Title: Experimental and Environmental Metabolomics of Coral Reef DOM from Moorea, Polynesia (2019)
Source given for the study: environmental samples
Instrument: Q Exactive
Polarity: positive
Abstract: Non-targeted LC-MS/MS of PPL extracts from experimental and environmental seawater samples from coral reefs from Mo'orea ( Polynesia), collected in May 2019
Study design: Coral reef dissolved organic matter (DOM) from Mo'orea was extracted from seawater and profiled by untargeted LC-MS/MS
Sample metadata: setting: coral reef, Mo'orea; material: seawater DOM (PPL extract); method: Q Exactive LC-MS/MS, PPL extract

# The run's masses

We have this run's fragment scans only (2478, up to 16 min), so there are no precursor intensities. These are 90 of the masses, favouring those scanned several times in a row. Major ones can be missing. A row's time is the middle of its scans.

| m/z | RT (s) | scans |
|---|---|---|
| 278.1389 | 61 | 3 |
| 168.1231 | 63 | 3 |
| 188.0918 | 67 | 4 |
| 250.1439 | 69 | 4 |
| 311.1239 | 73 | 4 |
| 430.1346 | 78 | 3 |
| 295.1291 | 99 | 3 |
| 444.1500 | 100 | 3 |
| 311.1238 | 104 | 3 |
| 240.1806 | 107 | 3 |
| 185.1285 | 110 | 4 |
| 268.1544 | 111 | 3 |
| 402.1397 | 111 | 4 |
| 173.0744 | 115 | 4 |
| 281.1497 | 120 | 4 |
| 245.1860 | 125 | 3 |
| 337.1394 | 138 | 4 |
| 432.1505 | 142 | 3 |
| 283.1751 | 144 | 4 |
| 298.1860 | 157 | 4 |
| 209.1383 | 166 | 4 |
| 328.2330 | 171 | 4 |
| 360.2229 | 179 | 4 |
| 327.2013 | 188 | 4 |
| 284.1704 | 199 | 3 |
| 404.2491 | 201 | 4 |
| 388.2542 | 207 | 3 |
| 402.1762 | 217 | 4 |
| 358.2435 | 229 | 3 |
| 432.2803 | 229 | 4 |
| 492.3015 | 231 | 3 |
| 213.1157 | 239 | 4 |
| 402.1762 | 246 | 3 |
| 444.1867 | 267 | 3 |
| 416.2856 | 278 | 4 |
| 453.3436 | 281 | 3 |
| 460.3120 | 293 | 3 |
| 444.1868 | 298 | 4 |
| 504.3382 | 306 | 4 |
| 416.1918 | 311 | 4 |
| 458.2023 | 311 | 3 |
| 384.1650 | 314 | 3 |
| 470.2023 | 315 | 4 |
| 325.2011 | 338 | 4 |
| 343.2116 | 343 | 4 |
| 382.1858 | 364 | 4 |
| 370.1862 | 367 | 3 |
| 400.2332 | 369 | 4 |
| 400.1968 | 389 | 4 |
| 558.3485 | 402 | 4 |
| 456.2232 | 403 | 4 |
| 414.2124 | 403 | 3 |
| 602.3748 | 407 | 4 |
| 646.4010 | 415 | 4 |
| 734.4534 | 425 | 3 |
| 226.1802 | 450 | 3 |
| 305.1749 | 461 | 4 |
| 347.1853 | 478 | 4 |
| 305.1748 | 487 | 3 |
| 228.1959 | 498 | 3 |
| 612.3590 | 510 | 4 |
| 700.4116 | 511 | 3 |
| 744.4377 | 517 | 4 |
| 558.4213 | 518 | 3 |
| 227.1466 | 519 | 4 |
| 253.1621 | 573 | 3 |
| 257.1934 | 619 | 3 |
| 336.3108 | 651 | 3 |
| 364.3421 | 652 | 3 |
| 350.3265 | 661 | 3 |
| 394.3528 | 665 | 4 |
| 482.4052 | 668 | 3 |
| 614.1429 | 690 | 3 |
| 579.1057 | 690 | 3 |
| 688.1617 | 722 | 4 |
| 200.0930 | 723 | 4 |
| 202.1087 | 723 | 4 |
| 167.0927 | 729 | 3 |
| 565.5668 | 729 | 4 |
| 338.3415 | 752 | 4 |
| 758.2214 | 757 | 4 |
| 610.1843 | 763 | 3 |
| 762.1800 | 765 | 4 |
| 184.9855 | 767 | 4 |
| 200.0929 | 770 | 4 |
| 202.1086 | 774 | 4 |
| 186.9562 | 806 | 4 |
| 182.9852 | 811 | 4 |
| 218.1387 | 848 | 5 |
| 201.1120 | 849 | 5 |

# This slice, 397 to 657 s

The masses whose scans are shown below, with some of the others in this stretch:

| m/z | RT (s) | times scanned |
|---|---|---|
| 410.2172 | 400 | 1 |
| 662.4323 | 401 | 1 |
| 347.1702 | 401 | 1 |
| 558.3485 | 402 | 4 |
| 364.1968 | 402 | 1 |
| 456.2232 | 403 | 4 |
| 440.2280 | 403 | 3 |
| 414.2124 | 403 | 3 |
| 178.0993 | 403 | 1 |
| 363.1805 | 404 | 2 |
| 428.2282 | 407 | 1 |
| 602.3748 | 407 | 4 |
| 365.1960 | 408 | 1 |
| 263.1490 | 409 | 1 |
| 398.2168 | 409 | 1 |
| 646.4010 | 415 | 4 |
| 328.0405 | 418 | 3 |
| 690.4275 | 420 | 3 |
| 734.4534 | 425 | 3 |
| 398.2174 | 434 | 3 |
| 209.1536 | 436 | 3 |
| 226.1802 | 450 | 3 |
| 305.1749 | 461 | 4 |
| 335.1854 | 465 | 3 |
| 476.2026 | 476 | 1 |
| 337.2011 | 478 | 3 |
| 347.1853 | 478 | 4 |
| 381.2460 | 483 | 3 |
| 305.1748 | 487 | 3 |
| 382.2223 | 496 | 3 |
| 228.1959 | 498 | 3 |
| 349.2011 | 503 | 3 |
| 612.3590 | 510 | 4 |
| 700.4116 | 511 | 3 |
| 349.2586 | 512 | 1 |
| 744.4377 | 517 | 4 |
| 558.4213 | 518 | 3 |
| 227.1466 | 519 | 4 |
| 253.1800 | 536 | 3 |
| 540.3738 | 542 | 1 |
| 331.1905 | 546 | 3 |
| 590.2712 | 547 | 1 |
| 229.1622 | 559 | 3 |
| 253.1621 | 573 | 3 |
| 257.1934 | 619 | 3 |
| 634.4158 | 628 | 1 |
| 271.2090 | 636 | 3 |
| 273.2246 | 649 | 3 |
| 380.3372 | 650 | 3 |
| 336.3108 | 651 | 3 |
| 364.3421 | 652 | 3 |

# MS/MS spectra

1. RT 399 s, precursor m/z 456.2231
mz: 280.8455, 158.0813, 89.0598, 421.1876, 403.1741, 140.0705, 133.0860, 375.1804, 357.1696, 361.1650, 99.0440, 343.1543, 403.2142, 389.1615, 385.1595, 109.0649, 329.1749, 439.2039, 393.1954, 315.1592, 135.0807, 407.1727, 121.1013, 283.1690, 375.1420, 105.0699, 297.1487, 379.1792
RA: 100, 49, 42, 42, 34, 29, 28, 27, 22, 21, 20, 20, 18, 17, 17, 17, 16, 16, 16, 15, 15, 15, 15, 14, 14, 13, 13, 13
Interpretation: Best ion formula, uncertain: C22H34NO9+.
Assigned peaks:
- m/z 403.1741 C22H27O7+ (2 H2O + NH3 lost)
- m/z 375.1804 C21H27O6+
- m/z 361.1650 C20H25O6+
- m/z 357.1696 C21H25O5+
- m/z 343.1543 C20H23O5+
- m/z 329.1749 C20H25O4+
- m/z 315.1592 C19H23O4+
- m/z 297.1487 C19H21O3+
- m/z 283.1690 C19H23O2+
- m/z 158.0813 C7H12NO3+
- m/z 135.0807 C9H11O+
- m/z 133.0860 C6H13O3+
- m/z 121.1013 C9H13+
- m/z 109.0649 C7H9O+
- m/z 105.0699 C8H9+
- m/z 99.0440 C5H7O2+
- m/z 89.0598 C4H9O2+

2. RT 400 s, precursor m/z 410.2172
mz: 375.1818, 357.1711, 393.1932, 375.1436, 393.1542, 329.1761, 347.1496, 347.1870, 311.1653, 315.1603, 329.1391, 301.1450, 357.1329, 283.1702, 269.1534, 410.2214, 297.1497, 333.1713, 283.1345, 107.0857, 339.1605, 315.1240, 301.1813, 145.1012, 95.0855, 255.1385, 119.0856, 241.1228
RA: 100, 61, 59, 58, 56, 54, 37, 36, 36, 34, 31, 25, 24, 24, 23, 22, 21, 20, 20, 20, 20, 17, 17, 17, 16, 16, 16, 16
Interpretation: Ion C21H32NO7+, likely [M+NH4]+ of C21H28O7; structure open.

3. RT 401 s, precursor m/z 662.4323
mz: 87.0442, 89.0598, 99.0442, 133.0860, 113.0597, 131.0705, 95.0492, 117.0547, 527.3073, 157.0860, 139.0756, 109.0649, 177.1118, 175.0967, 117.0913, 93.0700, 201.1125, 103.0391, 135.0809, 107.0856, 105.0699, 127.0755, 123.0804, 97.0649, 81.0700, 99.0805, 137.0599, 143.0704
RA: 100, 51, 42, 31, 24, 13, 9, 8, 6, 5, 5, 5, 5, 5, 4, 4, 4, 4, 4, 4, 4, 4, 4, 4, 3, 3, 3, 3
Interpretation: Ion C30H64NO14+, likely [M+NH4]+ of C30H60O14; structure open.
Assigned peaks:
- m/z 201.1125 C10H17O4+
- m/z 177.1118 C8H17O4+
- m/z 175.0967 C8H15O4+
- m/z 157.0860 C8H13O3+
- m/z 139.0756 C8H11O2+
- m/z 133.0860 C6H13O3+
- m/z 131.0705 C6H11O3+
- m/z 117.0913 C6H13O2+
- m/z 117.0547 C5H9O3+
- m/z 113.0597 C6H9O2+
- m/z 109.0649 C7H9O+
- m/z 103.0391 C4H7O3+
- m/z 99.0442 C5H7O2+
- m/z 95.0492 C6H7O+
- m/z 93.0700 C7H9+
- m/z 89.0598 C4H9O2+
- m/z 87.0442 C4H7O2+

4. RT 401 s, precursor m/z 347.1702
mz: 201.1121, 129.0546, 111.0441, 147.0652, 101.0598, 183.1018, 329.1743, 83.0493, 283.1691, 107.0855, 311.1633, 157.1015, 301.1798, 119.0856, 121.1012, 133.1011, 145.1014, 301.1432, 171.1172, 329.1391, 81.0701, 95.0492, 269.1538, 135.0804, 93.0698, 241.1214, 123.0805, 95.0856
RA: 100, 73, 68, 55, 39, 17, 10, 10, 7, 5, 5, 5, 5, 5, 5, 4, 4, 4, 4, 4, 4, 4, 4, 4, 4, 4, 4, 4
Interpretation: Ion C16H27O8+, likely [M+H]+ of C16H26O8; structure open.
Ranked candidates for C16H26O8 [M+H]+:
- 6-[4-(5-carboxypentanoyloxy)butoxy]-6-oxohexanoic acid, O=C(O)CCCCC(=O)OCCCCOC(=O)CCCCC(=O)O (0.41)
- 6-[3-(5-carboxypentanoyloxy)butoxy]-6-oxohexanoic acid, CC(CCOC(=O)CCCCC(=O)O)OC(=O)CCCCC(=O)O (0.15)
- CC(COC(=O)CCCCC(=O)O)COC(=O)CCCCC(=O)O (0.05)
- other (0.39)
Assigned peaks:
- m/z 201.1121 C10H17O4+
- m/z 183.1018 C10H15O3+
- m/z 171.1172 C13H15+
- m/z 157.1015 C12H13+
- m/z 147.0652 C6H11O4+
- m/z 145.1014 C11H13+
- m/z 133.1011 C10H13+
- m/z 129.0546 C6H9O3+
- m/z 121.1012 C9H13+
- m/z 119.0856 C9H11+
- m/z 111.0441 C6H7O2+
- m/z 107.0855 C8H11+
- m/z 101.0598 C5H9O2+
- m/z 83.0493 C5H7O+

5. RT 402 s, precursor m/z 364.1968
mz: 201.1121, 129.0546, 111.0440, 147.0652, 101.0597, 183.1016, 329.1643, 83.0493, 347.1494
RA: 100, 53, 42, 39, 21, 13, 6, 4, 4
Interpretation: Elutes with scan 4, and together they fit one molecule, C16H26O8, as [M+H]+ there and [M+NH4]+ here. Tentatively 6-[4-(5-carboxypentanoyloxy)butoxy]-6-oxohexanoic acid, O=C(O)CCCCC(=O)OCCCCOC(=O)CCCCC(=O)O or a related isomer (C16H26O8, [M+NH4]+).
Ranked candidates for C16H26O8 [M+NH4]+:
- 6-[4-(5-carboxypentanoyloxy)butoxy]-6-oxohexanoic acid, O=C(O)CCCCC(=O)OCCCCOC(=O)CCCCC(=O)O (0.41)
- 6-[3-(5-carboxypentanoyloxy)butoxy]-6-oxohexanoic acid, CC(CCOC(=O)CCCCC(=O)O)OC(=O)CCCCC(=O)O (0.15)
- other (0.44)
Assigned peaks:
- m/z 201.1121 C10H17O4+
- m/z 183.1016 C10H15O3+
- m/z 147.0652 C6H11O4+
- m/z 129.0546 C6H9O3+
- m/z 111.0440 C6H7O2+
- m/z 101.0597 C5H9O2+
- m/z 83.0493 C5H7O+

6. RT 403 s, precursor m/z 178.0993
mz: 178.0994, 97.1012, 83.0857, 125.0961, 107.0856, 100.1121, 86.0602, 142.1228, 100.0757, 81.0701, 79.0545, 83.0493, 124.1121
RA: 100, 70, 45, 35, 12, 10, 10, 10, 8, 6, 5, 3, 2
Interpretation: [M+H]+ of C8H16ClNO; best candidate, uncertain: 8-chlorooctanamide, NC(=O)CCCCCCCCl. Class: Fatty Acyls.
Ranked candidates for C8H16ClNO [M+H]+:
- 8-chlorooctanamide, NC(=O)CCCCCCCCl (0.64)
- other (0.36)
Assigned peaks:
- m/z 178.0994 C8H17ClNO+ (precursor)
- m/z 142.1228 C8H16NO+ (HCl lost)
- m/z 100.1121 C6H14N+ (C2H3ClO lost)
- m/z 100.0757 C5H10NO+ (C3H7Cl lost)
- m/z 97.1012 C7H13+ (CH4ClNO lost)
- m/z 86.0602 C4H8NO+ (C4H9Cl lost)
- m/z 83.0857 C6H11+ (C2H6ClNO lost)
- m/z 81.0701 C6H9+
- m/z 79.0545 C6H7+

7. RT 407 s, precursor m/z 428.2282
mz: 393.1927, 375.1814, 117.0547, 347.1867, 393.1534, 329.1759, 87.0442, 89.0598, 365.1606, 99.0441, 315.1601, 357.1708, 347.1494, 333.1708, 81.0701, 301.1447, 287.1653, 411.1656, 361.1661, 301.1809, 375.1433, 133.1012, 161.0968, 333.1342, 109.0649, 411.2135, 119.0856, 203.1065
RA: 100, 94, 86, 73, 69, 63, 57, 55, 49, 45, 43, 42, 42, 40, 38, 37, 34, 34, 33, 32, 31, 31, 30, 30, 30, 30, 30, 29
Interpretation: Ion C21H34NO8+, likely [M+NH4]+ of C21H30O8; structure open.
Assigned peaks:
- m/z 375.1814 C21H27O6+ (2 H2O + NH3 lost)
- m/z 365.1606 C19H25O7+
- m/z 357.1708 C21H25O5+
- m/z 347.1494 C19H23O6+
- m/z 333.1708 C19H25O5+
- m/z 333.1342 C18H21O6+
- m/z 329.1759 C20H25O4+
- m/z 315.1601 C19H23O4+
- m/z 301.1809 C19H25O3+
- m/z 203.1065 C13H15O2+
- m/z 161.0968 C11H13O+
- m/z 133.1012 C10H13+
- m/z 119.0856 C9H11+
- m/z 117.0547 C5H9O3+
- m/z 109.0649 C7H9O+
- m/z 99.0441 C5H7O2+
- m/z 89.0598 C4H9O2+
- m/z 87.0442 C4H7O2+
- m/z 81.0701 C6H9+

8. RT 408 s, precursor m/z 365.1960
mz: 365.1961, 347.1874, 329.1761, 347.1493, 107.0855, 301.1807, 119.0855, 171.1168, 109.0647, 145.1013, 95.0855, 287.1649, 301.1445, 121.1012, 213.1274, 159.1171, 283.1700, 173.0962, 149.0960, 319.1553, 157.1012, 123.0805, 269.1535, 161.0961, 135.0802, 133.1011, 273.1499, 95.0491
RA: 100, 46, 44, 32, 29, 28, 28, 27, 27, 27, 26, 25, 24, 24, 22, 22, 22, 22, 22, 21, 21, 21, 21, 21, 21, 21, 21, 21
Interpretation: Ion C20H29O6+, likely [M+H]+ of C20H28O6; structure open.
Assigned peaks:
- m/z 365.1961 C20H29O6+ (precursor)
- m/z 301.1807 C19H25O3+ (CH2O2 + H2O lost)
- m/z 301.1445 C18H21O4+
- m/z 287.1649 C18H23O3+ (C2H6O3 lost)
- m/z 283.1700 C19H23O2+
- m/z 269.1535 C18H21O2+
- m/z 213.1274 C15H17O+
- m/z 173.0962 C12H13O+
- m/z 171.1168 C13H15+
- m/z 161.0961 C11H13O+
- m/z 159.1171 C12H15+
- m/z 157.1012 C12H13+
- m/z 149.0960 C10H13O+
- m/z 145.1013 C11H13+
- m/z 135.0802 C9H11O+
- m/z 133.1011 C10H13+
- m/z 123.0805 C8H11O+
- m/z 121.1012 C9H13+
- m/z 119.0855 C9H11+
- m/z 109.0647 C7H9O+
- m/z 107.0855 C8H11+
- m/z 95.0855 C7H11+
- m/z 95.0491 C6H7O+

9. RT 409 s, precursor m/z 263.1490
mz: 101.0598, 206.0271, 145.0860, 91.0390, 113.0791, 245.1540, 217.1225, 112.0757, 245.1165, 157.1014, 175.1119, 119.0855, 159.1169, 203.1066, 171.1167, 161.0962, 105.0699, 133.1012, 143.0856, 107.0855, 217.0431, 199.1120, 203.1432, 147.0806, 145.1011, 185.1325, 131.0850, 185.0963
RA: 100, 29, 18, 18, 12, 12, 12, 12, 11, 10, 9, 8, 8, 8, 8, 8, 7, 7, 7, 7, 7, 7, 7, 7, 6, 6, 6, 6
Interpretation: Ion C12H23O6+, likely [M+H]+ of C12H22O6; structure open.
Ranked candidates for C12H22O6 [M+H]+:
- Etoglucid, C(COCCOCC1CO1)OCCOCC1CO1 (0.46)
- 1,2:5,6-Di-O-isopropylidene-glucitol, CC1(C)OCC(C(O)C(O)C2COC(C)(C)O2)O1 (0.10)
- 1-[2-[2-[2-(2-oxopropoxy)ethoxy]ethoxy]ethoxy]propan-2-one, CC(=O)COCCOCCOCCOCC(C)=O (0.03)
- other (0.41)
Assigned peaks:
- m/z 161.0962 C11H13O+
- m/z 147.0806 C10H11O+
- m/z 145.1011 C11H13+
- m/z 145.0860 C7H13O3+
- m/z 143.0856 C11H11+
- m/z 133.1012 C10H13+
- m/z 131.0850 C10H11+
- m/z 119.0855 C9H11+
- m/z 107.0855 C8H11+
- m/z 105.0699 C8H9+
- m/z 101.0598 C5H9O2+
- m/z 91.0390 C3H7O3+

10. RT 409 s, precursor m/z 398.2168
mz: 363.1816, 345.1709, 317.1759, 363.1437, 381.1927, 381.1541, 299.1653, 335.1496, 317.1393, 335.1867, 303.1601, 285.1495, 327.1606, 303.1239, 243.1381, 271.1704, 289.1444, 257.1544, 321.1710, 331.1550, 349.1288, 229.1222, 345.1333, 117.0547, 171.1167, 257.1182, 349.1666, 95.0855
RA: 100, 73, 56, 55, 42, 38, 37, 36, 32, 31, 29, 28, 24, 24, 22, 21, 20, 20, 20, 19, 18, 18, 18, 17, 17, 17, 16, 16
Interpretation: Ion C20H32NO7+, likely [M+NH4]+ of C20H28O7; structure open.
Assigned peaks:
- m/z 345.1709 C20H25O5+ (2 H2O + NH3 lost)
- m/z 335.1496 C18H23O6+
- m/z 331.1550 C19H23O5+
- m/z 317.1759 C19H25O4+
- m/z 317.1393 C18H21O5+
- m/z 303.1601 C18H23O4+
- m/z 299.1653 C19H23O3+
- m/z 289.1444 C17H21O4+
- m/z 285.1495 C18H21O3+
- m/z 271.1704 C18H23O2+
- m/z 257.1544 C17H21O2+
- m/z 171.1167 C13H15+
- m/z 117.0547 C5H9O3+
- m/z 95.0855 C7H11+

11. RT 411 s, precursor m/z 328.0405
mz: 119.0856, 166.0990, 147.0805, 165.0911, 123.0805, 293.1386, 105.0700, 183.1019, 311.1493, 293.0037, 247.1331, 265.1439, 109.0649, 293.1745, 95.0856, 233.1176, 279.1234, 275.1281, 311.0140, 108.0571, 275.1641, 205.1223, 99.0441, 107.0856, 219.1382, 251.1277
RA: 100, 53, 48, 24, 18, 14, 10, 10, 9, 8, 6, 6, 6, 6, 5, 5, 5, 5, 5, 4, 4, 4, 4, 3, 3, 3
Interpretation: By mass alone: 123.0805 C8H11O+, 119.0856 C9H11+, 109.0649 C7H9O+, 105.0700 C8H9+, 95.0856 C7H11+. Formula candidates: C14H15ClNO4S+ 0.43.

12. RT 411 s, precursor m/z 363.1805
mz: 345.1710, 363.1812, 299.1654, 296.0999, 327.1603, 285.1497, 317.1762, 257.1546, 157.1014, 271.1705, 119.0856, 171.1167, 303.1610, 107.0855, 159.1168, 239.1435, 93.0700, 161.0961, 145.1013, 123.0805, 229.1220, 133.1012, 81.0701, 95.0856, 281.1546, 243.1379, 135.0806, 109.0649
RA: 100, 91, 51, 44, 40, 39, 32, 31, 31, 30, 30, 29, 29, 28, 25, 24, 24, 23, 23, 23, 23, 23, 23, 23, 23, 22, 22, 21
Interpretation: Ion C20H27O6+, likely [M+H]+ of C20H26O6; structure open.
Assigned peaks:
- m/z 363.1812 C20H27O6+ (precursor)
- m/z 327.1603 C20H23O4+ (2 H2O lost)
- m/z 281.1546 C19H21O2+
- m/z 257.1546 C17H21O2+
- m/z 243.1379 C16H19O2+
- m/z 239.1435 C17H19O+
- m/z 229.1220 C15H17O2+
- m/z 171.1167 C13H15+
- m/z 161.0961 C11H13O+
- m/z 159.1168 C12H15+
- m/z 157.1014 C12H13+
- m/z 145.1013 C11H13+
- m/z 135.0806 C9H11O+
- m/z 133.1012 C10H13+
- m/z 123.0805 C8H11O+
- m/z 119.0856 C9H11+
- m/z 109.0649 C7H9O+
- m/z 107.0855 C8H11+
- m/z 95.0856 C7H11+
- m/z 93.0700 C7H9+
- m/z 81.0701 C6H9+

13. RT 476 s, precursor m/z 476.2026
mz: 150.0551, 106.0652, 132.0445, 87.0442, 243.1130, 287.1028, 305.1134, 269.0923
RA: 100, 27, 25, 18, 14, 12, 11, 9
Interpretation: Formula candidates: C23H30N3O8+ 0.61. Top candidate: [M+H]+ of C23H29N3O8. If C23H30N3O8+: assigned ions: 305.1134 C15H17N2O5+, 287.1028 C15H15N2O4+, 269.0923 C15H13N2O3+, 243.1130 C14H15N2O2+, 150.0551 C8H8NO2+, 132.0445 C8H6NO+, 106.0652 C7H8N+, 87.0442 C4H7O2+.

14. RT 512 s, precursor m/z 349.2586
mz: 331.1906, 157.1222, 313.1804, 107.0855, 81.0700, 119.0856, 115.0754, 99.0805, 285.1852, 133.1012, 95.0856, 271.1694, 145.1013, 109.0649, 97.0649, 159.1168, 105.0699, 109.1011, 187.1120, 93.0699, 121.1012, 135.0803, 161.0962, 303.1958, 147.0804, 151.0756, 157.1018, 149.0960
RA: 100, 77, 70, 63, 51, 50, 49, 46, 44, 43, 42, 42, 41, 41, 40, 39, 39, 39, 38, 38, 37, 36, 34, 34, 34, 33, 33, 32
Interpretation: Best ion formula, uncertain: C18H37O6+. Another ion of the same compound would help confirm this.
Assigned peaks:
- m/z 187.1120 C13H15O+
- m/z 161.0962 C11H13O+
- m/z 159.1168 C12H15+
- m/z 157.1222 C9H17O2+
- m/z 157.1018 C12H13+
- m/z 151.0756 C9H11O2+
- m/z 149.0960 C10H13O+
- m/z 147.0804 C10H11O+
- m/z 145.1013 C11H13+
- m/z 135.0803 C9H11O+
- m/z 133.1012 C10H13+
- m/z 121.1012 C9H13+
- m/z 119.0856 C9H11+
- m/z 115.0754 C6H11O2+
- m/z 109.1011 C8H13+
- m/z 109.0649 C7H9O+
- m/z 107.0855 C8H11+
- m/z 105.0699 C8H9+
- m/z 99.0805 C6H11O+
- m/z 97.0649 C6H9O+
- m/z 95.0856 C7H11+
- m/z 93.0699 C7H9+
- m/z 81.0700 C6H9+

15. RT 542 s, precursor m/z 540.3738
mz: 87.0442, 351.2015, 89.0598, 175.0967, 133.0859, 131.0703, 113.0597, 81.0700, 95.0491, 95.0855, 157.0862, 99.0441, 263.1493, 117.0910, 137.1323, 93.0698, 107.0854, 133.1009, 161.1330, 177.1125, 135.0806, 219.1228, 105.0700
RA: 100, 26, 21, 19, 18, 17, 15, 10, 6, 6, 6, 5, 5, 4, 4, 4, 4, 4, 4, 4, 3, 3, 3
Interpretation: Best ion formula, uncertain: C26H54NO10+.
Assigned peaks:
- m/z 351.2015 C16H31O8+
- m/z 263.1493 C12H23O6+
- m/z 175.0967 C8H15O4+
- m/z 157.0862 C8H13O3+
- m/z 137.1323 C10H17+
- m/z 133.0859 C6H13O3+
- m/z 131.0703 C6H11O3+
- m/z 117.0910 C6H13O2+
- m/z 113.0597 C6H9O2+
- m/z 107.0854 C8H11+
- m/z 99.0441 C5H7O2+
- m/z 95.0855 C7H11+
- m/z 95.0491 C6H7O+
- m/z 93.0698 C7H9+
- m/z 89.0598 C4H9O2+
- m/z 87.0442 C4H7O2+
- m/z 81.0700 C6H9+

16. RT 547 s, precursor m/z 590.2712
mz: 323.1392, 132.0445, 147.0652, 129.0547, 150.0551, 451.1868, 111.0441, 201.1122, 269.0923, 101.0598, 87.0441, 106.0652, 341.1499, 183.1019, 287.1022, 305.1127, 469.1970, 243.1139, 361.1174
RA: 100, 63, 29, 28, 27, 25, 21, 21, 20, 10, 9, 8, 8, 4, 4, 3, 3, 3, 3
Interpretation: By mass alone: 147.0652 C6H11O4+, 129.0547 C6H9O3+, 111.0441 C6H7O2+, 106.0652 C7H8N+, 101.0598 C5H9O2+, 87.0441 C4H7O2+.

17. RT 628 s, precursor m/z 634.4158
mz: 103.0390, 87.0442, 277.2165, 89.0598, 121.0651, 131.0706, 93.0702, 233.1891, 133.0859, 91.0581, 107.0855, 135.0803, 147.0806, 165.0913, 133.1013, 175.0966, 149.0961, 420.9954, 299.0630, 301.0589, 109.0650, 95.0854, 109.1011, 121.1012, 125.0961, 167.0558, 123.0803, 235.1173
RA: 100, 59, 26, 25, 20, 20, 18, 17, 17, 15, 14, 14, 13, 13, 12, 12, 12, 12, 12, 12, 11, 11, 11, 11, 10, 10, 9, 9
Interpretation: Tentatively CCCCCCCCc1ccccc1OCCOCCOCCOCCOCCOCCOCCOCCOCC(=O)O or a related isomer (C32H56O11, [M+NH4]+).
Assigned peaks:
- m/z 299.0630 C12H13NO8+•
- m/z 277.2165 C18H29O2+
- m/z 235.1173 C10H19O6+
- m/z 233.1891 C16H25O+
- m/z 175.0966 C8H15O4+
- m/z 167.0558 C5H11O6+
- m/z 165.0913 C10H13O2+
- m/z 149.0961 C10H13O+
- m/z 147.0806 C10H11O+
- m/z 135.0803 C9H11O+
- m/z 133.1013 C10H13+
- m/z 133.0859 C6H13O3+
- m/z 131.0706 C6H11O3+
- m/z 125.0961 C8H13O+
- m/z 123.0803 C8H11O+
- m/z 121.1012 C9H13+
- m/z 121.0651 C8H9O+
- m/z 109.1011 C8H13+
- m/z 109.0650 C7H9O+
- m/z 107.0855 C8H11+
- m/z 103.0390 C4H7O3+
- m/z 95.0854 C7H11+
- m/z 93.0702 C7H9+
- m/z 89.0598 C4H9O2+
- m/z 87.0442 C4H7O2+

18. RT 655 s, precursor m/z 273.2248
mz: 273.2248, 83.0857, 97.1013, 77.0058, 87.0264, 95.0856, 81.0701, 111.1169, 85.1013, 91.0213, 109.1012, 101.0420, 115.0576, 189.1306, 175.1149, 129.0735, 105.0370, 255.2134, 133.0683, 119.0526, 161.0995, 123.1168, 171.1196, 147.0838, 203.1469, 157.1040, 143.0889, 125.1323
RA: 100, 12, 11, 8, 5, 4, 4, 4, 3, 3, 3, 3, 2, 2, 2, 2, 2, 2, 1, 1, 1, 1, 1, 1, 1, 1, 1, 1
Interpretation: Ion C16H33OS+, likely [M+H]+ of C16H32OS; structure open.
Assigned peaks:
- m/z 273.2248 C16H33OS+ (precursor)
- m/z 255.2134 C16H31S+ (H2O lost)
- m/z 203.1469 C11H23OS+ (C5H10 lost)
- m/z 189.1306 C10H21OS+ (C6H12 lost)
- m/z 175.1149 C9H19OS+ (C7H14 lost)
- m/z 171.1196 C10H19S+
- m/z 161.0995 C8H17OS+
- m/z 157.1040 C9H17S+
- m/z 147.0838 C7H15OS+
- m/z 143.0889 C8H15S+
- m/z 133.0683 C6H13OS+
- m/z 129.0735 C7H13S+
- m/z 125.1323 C9H17+
- m/z 123.1168 C9H15+
- m/z 119.0526 C5H11OS+
- m/z 115.0576 C6H11S+
- m/z 111.1169 C8H15+
- m/z 109.1012 C8H13+
- m/z 105.0370 C4H9OS+
- m/z 101.0420 C5H9S+
- m/z 97.1013 C7H13+
- m/z 95.0856 C7H11+
- m/z 91.0213 C3H7OS+
- m/z 87.0264 C4H7S+
- m/z 85.1013 C6H13+
- m/z 83.0857 C6H11+
- m/z 81.0701 C6H9+
- m/z 77.0058 C2H5OS+

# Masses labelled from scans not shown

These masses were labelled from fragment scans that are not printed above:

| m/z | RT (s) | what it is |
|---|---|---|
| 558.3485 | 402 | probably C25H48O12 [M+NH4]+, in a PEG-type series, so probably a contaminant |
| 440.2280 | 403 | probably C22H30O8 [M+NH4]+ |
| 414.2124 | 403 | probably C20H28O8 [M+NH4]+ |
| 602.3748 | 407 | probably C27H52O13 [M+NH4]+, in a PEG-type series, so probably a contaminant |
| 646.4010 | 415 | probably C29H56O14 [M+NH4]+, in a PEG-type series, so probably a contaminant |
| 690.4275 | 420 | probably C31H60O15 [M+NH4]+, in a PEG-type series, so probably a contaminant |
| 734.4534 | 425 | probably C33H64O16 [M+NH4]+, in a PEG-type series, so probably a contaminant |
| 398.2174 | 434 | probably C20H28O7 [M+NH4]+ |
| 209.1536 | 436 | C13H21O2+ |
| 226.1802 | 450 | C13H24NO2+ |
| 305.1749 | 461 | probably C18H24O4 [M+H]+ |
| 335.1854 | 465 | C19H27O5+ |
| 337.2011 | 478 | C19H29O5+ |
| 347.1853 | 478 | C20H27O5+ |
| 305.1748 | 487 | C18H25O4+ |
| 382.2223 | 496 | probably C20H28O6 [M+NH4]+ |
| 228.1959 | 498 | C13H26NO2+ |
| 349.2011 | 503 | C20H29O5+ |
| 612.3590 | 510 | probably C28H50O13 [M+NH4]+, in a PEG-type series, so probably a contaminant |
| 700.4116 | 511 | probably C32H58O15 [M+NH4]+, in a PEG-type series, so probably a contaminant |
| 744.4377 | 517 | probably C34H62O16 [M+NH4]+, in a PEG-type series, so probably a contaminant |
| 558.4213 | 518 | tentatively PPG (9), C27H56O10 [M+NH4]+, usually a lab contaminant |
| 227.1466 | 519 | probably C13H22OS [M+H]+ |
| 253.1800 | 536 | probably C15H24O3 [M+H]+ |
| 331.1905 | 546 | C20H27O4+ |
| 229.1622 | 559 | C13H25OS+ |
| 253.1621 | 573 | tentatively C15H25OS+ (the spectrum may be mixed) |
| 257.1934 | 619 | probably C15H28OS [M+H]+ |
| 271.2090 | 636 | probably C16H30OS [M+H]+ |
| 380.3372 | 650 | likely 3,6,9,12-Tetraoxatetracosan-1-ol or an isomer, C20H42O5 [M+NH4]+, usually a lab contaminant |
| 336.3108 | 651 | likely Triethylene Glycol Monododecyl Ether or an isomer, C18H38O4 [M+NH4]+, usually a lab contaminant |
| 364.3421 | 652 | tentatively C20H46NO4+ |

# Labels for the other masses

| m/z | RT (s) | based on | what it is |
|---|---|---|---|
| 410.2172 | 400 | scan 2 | probably C21H28O7 [M+NH4]+ |
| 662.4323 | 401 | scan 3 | probably C30H60O14 [M+NH4]+, in a PEG-type series, so probably a contaminant |
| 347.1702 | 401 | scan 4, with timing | probably [M+H]+ of the molecule that gives 364.1968 (C16H26O8), usually a lab contaminant |
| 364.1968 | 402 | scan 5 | tentatively 6-[4-(5-carboxypentanoyloxy)butoxy]-6-oxohexanoic acid or an isomer, C16H26O8 [M+NH4]+, usually a lab contaminant |
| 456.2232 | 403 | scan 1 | tentatively C22H34NO9+ |
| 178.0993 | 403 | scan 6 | tentatively 8-chlorooctanamide, C8H16ClNO [M+H]+ |
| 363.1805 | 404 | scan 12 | probably C20H26O6 [M+H]+ |
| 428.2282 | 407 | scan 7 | probably C21H30O8 [M+NH4]+ |
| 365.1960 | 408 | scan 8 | probably C20H28O6 [M+H]+ |
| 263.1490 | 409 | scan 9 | probably C12H22O6 [M+H]+ |
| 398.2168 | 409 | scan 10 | probably C20H28O7 [M+NH4]+ |
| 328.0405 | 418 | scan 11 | unknown |
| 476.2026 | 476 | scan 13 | unknown |
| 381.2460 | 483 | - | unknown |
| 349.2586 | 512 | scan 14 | tentatively C18H37O6+ |
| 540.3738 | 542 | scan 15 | tentatively C26H54NO10+ |
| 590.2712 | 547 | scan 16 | unknown |
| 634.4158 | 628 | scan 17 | tentatively CCCCCCCCc1ccccc1OCCOCCOCCOCCOCCOCCOCCOCCOCC(=O)O or an isomer, C32H56O11 [M+NH4]+, usually a lab contaminant |
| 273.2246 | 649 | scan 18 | probably C16H32OS [M+H]+ |

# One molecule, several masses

- At 402 s, 2 masses probably come from one molecule, tentatively 6-[4-(5-carboxypentanoyloxy)butoxy]-6-oxohexanoic acid or an isomer (C16H26O8), usually a lab contaminant: 364.1968 [M+NH4]+ and 347.1702 [M+H]+.